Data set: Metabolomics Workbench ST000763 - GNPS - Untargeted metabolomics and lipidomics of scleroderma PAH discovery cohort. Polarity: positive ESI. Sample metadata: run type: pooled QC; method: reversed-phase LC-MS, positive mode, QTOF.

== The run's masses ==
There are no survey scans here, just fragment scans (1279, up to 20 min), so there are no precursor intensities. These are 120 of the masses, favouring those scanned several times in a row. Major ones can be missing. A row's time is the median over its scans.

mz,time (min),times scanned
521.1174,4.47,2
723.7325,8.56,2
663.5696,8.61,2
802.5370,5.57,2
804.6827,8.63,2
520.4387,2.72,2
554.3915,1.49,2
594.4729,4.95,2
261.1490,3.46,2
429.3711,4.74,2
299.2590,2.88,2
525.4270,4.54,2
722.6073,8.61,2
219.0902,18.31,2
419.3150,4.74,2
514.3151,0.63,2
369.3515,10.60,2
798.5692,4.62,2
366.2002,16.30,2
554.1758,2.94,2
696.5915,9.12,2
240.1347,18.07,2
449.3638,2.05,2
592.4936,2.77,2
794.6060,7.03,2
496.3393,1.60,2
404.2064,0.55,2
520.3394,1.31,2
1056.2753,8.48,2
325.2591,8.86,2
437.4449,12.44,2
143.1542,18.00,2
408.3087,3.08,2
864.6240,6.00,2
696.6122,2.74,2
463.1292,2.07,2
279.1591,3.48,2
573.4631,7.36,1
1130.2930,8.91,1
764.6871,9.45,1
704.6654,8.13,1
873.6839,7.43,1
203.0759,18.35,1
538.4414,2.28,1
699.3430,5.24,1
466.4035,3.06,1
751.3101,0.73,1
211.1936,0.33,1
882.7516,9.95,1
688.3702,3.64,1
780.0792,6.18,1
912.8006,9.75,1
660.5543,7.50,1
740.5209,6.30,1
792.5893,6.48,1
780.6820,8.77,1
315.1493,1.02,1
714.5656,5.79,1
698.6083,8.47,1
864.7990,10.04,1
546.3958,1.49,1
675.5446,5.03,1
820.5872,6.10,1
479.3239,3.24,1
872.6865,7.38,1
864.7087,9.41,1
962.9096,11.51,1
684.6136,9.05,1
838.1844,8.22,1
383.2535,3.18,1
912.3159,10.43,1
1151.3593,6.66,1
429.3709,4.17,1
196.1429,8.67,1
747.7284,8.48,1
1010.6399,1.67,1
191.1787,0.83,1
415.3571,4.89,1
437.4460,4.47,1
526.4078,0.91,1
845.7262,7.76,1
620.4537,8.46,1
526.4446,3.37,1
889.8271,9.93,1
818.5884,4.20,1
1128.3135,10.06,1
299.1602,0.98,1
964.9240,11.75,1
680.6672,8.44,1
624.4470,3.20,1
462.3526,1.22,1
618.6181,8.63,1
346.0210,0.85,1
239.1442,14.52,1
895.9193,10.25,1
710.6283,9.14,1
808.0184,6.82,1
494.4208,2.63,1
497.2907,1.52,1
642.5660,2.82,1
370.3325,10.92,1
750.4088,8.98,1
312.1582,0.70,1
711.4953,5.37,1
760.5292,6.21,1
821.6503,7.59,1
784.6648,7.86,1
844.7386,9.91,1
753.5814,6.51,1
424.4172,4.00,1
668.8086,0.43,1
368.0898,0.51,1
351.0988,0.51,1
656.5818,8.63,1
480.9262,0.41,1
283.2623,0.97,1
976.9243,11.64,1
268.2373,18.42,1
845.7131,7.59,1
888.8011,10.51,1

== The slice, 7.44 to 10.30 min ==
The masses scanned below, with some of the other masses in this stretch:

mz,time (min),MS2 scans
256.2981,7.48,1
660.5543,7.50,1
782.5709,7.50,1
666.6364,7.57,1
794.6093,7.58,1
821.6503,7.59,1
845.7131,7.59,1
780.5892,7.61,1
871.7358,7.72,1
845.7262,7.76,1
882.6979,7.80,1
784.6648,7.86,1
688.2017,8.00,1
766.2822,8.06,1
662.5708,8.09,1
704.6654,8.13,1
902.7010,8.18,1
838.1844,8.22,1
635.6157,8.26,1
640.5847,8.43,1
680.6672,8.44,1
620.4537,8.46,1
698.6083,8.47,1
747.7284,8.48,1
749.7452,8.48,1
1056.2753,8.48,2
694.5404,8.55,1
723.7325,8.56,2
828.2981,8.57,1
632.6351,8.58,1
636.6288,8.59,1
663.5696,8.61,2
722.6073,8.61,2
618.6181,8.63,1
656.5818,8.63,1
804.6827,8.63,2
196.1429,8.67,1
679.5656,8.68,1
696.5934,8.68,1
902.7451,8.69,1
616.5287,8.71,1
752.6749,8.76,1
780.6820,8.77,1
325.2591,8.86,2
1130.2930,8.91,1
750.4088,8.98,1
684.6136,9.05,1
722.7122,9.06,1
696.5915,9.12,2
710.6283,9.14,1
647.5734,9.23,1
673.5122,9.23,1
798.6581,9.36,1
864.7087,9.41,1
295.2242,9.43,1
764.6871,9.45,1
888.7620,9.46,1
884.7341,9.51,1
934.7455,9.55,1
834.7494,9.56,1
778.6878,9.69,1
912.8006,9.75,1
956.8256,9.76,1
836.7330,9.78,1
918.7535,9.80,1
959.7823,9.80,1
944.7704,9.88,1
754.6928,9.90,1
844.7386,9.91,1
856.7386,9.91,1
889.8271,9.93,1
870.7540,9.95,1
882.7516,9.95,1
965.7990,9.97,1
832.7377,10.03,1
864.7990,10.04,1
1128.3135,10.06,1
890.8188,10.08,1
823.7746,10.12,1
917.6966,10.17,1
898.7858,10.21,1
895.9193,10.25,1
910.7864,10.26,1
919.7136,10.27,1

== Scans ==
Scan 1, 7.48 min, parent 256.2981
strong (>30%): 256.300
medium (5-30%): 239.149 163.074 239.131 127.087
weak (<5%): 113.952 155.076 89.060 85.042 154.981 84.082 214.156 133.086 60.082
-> Formula: undetermined. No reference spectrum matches.

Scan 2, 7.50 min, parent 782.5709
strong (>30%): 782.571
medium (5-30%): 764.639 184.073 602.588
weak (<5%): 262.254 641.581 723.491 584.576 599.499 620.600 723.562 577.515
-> Fragments: 620.600 C40H78NO3+, 602.588 C40H76NO2+, 584.576 C40H74NO+, 262.254 C18H32N+, 184.073 C5H15NO4P+. Ion formula probably C44H81NO8P+. (p = 0.77) Class: Glycerophospholipids.

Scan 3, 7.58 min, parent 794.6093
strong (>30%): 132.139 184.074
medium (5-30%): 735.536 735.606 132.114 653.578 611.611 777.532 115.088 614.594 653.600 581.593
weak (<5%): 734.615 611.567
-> Neutral losses: C3H9N to 735.536. Low-mass fragments fit 132.139 C7H18NO+. Formula: undetermined. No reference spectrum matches.

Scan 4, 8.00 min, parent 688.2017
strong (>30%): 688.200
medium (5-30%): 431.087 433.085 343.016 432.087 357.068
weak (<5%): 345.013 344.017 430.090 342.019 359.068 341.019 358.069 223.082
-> Formula candidates: C36H34NO13+ 0.27. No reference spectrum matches.

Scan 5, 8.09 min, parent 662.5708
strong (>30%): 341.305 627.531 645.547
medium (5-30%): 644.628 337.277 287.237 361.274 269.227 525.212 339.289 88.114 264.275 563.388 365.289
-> Assigned ions: 645.547 C41H73O5+, 341.305 C21H41O3+. The fragments point to diacylglycerol: DG 18:0_20:4, C41H72O5, [M+NH4]+. Chain lengths come from the fragments; sn-positions and double-bond positions are open.

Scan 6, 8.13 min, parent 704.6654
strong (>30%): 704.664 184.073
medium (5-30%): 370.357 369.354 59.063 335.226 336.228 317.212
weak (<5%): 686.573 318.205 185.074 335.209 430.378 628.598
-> Formula candidates: C47H87NNaO+ 0.25. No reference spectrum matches.

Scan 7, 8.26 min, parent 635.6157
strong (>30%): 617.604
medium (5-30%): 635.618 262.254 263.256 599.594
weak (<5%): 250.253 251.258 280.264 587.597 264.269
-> Neutral losses: H2O to 617.604. Ion formula probably C41H80NO3+. What was isolated is the M+1 isotope of that ion.

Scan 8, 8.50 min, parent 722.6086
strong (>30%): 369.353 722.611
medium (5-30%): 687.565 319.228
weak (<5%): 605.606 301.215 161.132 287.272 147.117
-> Peaks explained: 369.353 C27H45+, 319.228 C20H31O3+. [M+NH4]+ of CE 20:4;O2, C47H76O4. (p = 0.93)

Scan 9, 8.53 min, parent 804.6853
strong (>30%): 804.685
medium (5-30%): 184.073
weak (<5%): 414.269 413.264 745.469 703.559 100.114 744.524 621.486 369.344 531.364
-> Peaks explained: 621.486 C34H70O7P+, 184.073 C5H15NO4P+. [M+H]+ of PC O-38:0, C46H94NO7P (rule-based lipid annotation).

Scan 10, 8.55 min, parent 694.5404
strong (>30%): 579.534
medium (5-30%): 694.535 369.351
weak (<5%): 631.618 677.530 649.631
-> Ion formula probably C37H77NO8P+.

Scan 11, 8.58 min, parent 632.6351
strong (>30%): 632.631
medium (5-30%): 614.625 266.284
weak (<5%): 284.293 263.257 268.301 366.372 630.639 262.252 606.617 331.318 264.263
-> Fragment formulas: 614.625 C42H80NO+, 606.617 C40H80NO2+, 366.372 C24H48NO+, 268.301 C18H38N+, 266.284 C18H36N+. The ion is C42H82NO2+. (p = 1.00)

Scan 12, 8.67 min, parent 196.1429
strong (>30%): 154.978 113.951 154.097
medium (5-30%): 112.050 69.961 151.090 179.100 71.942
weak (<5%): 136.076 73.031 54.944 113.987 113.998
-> Neutral losses: C3H6 to 154.097. Low-mass fragments fit 154.097 C7H12N3O+. Formula: undetermined. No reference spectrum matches.

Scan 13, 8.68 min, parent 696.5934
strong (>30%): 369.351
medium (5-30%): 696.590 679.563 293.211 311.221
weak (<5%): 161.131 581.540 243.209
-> Fragments: 369.351 C27H45+, 311.221 C18H31O4+, 293.211 C18H29O3+. Likely formula C45H74O4 ([M+NH4]+, ion C45H78NO4+). (p = 0.99) Class: Steroids and steroid derivatives.

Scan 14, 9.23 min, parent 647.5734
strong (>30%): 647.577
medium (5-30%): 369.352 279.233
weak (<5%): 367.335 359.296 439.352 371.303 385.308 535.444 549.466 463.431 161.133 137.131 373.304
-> Tentatively the lipid CE 18:3 (C45H74O2, [M+H]+). (p = 0.51)

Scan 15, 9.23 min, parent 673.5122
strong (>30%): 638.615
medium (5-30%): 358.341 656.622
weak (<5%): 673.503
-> Likely inorganic or metal-containing ion. (p = 0.80)

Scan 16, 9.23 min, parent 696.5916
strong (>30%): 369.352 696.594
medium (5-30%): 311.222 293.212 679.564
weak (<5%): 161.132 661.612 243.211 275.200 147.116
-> Fragment formulas: 679.564 C45H75O4+, 369.352 C27H45+, 311.222 C18H31O4+, 293.212 C18H29O3+. Likely formula C45H74O4 ([M+NH4]+, ion C45H78NO4+). (p = 0.99) Class: Steroids and steroid derivatives.

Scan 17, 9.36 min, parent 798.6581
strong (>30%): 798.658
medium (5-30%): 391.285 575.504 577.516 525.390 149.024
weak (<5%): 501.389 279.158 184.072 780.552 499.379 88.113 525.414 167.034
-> Ion formula probably C50H88NO6+.

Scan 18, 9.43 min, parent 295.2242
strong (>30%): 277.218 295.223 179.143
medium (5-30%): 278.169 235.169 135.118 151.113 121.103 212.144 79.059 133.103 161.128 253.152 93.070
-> Low-mass fragments fit 93.070 C7H9+. Formula: undetermined. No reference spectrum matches.

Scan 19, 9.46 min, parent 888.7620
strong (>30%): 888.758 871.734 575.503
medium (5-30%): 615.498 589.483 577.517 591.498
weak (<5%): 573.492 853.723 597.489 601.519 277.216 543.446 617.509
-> Neutral losses: NH3 to 871.734, H2O + NH3 to 853.723. Formula: undetermined. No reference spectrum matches.

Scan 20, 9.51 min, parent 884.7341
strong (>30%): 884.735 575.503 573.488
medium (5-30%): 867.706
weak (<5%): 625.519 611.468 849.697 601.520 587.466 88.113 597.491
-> Neutral losses: NH3 to 867.706. Peaks explained: 867.706 C55H95O7+, 575.503 C37H67O4+, 573.488 C37H65O4+. Ion formula probably C55H98NO7+.

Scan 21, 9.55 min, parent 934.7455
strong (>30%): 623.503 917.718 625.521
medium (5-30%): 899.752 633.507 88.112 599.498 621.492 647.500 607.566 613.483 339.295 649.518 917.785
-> Neutral losses: NH3 to 917.718. Fragments: 649.518 C43H69O4+, 633.507 C39H69O6+, 625.521 C41H69O4+, 623.503 C41H67O4+, 613.483 C39H65O5+, 607.566 C39H75O4+. Likely formula C59H96O7 ([M+NH4]+, ion C59H100NO7+). (p = 0.85) Class: Glycerolipids.

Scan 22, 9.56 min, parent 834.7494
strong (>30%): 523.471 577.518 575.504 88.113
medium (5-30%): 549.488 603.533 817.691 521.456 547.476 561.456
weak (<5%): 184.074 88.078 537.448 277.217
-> Ion formula probably C52H100NO6+. (p = 0.63)

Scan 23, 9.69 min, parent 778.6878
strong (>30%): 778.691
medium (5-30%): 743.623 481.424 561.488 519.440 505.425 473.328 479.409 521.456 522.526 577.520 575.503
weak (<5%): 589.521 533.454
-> Peaks explained: 561.488 C36H65O4+, 521.456 C33H61O4+, 519.440 C33H59O4+, 505.425 C32H57O4+, 481.424 C30H57O4+, 479.409 C30H55O4+. The ion is C48H92NO6+. (p = 1.00) Class: Glycerolipids.

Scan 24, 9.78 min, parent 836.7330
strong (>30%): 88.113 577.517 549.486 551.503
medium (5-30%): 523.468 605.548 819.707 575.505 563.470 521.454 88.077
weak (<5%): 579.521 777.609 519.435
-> Neutral losses: NH3 to 819.707. Ion formula probably C51H98NO7+. (p = 0.67)

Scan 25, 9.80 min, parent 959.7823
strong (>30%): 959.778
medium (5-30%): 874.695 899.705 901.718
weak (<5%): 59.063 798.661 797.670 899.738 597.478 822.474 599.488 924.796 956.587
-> The ion is C61H103N2O6+. This ion alone may not settle the call.

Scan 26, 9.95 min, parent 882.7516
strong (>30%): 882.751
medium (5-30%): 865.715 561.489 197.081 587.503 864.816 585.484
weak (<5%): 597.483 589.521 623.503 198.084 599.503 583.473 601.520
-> Peaks explained: 589.521 C38H69O4+, 587.503 C38H67O4+, 561.489 C36H65O4+, 197.081 C10H13O4+. The ion is C56H100NO6+. (p = 0.99) Class: Glycerolipids.

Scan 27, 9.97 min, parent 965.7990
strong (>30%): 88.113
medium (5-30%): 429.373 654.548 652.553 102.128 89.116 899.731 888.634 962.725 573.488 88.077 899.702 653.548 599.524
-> Low-mass fragments fit 102.128 C6H16N+, 88.113 C5H14N+. Formula: undetermined. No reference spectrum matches.

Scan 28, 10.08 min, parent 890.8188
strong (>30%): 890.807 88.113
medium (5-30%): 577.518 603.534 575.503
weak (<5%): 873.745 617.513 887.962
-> Peaks explained: 603.534 C39H71O4+, 577.518 C37H69O4+, 575.503 C37H67O4+. The ion is C56H108NO6+.

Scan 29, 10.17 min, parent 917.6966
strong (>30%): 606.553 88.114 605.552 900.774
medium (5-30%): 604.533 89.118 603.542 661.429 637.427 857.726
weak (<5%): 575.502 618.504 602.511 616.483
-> Ion formula probably C57H98KO6+.

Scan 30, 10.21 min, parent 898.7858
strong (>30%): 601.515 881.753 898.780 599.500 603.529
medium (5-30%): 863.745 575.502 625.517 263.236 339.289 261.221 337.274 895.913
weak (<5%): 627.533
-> Assigned product ions: 863.745 C57H99O5+, 625.517 C41H69O4+, 575.502 C37H67O4+, 263.236 C18H31O+. Level 3: TG 54:5 | C57H100O6 | [M+NH4]+. Only the total of carbons and double bonds is known.

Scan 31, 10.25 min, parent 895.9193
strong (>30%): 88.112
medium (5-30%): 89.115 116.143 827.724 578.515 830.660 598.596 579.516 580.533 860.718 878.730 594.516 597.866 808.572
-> Low-mass fragments fit 116.143 C7H18N+, 88.112 C5H14N+. Formula: undetermined. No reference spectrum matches.

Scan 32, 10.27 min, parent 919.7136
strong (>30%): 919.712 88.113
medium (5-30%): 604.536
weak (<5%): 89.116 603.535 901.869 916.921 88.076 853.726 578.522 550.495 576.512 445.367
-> Elutes with scan 30, and together they fit one molecule, C57H100O6, as [M+NH4]+ there and [M+K]+ here. That would make the ion C57H100KO6+.

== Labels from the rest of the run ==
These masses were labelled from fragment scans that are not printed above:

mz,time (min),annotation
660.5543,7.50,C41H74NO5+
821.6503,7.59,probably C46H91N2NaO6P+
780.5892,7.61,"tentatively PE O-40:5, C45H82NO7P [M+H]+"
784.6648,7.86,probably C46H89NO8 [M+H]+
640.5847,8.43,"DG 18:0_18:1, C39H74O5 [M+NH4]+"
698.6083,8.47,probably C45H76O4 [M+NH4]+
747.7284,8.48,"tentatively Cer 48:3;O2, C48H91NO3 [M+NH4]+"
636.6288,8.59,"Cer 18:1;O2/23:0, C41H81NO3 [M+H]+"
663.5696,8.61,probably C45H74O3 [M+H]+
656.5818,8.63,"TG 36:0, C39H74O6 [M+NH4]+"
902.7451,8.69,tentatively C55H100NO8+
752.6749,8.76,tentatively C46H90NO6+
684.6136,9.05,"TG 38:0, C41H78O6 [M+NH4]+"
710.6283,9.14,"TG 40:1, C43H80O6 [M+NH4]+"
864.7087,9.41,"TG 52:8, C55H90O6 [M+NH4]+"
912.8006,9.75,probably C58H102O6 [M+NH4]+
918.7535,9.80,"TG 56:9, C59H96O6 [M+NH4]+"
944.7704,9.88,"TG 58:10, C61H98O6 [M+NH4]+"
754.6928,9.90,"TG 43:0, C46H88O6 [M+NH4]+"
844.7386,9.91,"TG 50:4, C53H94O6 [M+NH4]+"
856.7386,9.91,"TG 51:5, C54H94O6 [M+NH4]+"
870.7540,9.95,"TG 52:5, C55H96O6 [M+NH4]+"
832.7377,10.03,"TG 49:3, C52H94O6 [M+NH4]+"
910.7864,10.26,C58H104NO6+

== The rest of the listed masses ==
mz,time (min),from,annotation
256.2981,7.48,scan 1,unknown
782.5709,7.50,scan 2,tentatively C44H81NO8P+
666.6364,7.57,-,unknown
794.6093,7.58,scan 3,unknown
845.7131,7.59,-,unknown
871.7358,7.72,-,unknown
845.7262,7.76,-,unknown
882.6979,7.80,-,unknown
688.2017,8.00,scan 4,unknown
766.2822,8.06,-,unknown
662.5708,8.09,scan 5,"DG 18:0_20:4, C41H72O5 [M+NH4]+"
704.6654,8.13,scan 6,unknown
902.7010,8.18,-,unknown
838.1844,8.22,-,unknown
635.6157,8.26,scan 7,perhaps an isotope peak of C41H80NO3+
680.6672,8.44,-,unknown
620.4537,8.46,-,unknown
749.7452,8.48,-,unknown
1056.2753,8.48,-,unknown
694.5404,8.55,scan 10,tentatively C37H77NO8P+
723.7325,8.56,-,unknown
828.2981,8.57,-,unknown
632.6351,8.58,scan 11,C42H82NO2+
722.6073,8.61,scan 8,"CE 20:4;O2, C47H76O4 [M+NH4]+"
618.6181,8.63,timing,probably [M+H-H2O]+ of the molecule that gives 636.6288 (Cer 18:1;O2/23:0)
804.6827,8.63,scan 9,"PC O-38:0, C46H94NO7P [M+H]+"
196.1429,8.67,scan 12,unknown
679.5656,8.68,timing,probably [M+H]+ of the molecule that gives 696.5934 (C45H74O4)
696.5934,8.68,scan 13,probably C45H74O4 [M+NH4]+
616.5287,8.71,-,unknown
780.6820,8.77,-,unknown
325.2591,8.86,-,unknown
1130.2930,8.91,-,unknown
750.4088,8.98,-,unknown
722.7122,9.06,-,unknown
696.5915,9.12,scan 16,probably C45H74O4 [M+NH4]+
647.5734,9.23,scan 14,"tentatively CE 18:3, C45H74O2 [M+H]+"
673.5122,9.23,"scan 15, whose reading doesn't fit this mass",unknown
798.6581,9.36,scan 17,tentatively C50H88NO6+
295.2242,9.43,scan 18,unknown
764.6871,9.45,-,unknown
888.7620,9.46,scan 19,unknown
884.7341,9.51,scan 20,tentatively C55H98NO7+
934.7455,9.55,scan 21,probably C59H96O7 [M+NH4]+
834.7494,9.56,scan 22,tentatively C52H100NO6+
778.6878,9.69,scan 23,C48H92NO6+
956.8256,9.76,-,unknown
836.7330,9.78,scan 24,tentatively C51H98NO7+
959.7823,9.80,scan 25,probably C61H103N2O6+
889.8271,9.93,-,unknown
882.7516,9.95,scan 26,C56H100NO6+
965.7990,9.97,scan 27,unknown
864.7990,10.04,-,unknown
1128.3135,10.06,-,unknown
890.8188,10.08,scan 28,probably C56H108NO6+
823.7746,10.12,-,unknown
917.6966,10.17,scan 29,tentatively C57H98KO6+
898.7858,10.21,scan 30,"TG 54:5, C57H100O6 [M+NH4]+"
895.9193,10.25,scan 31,unknown
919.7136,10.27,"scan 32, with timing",probably [M+K]+ of the molecule that gives 898.7858 (TG 54:5)

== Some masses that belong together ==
- At 8.59 min, 2 masses probably come from one molecule, Cer 18:1;O2/23:0 (C41H81NO3): 636.6288 [M+H]+ and 618.6181 [M+H-H2O]+.
- At 8.68 min, 2 masses probably come from one molecule, C45H74O4: 696.5934 [M+NH4]+ and 679.5656 [M+H]+.
- At 10.21 min, 2 masses probably come from one molecule, TG 54:5 (C57H100O6): 898.7858 [M+NH4]+ and 919.7136 [M+K]+.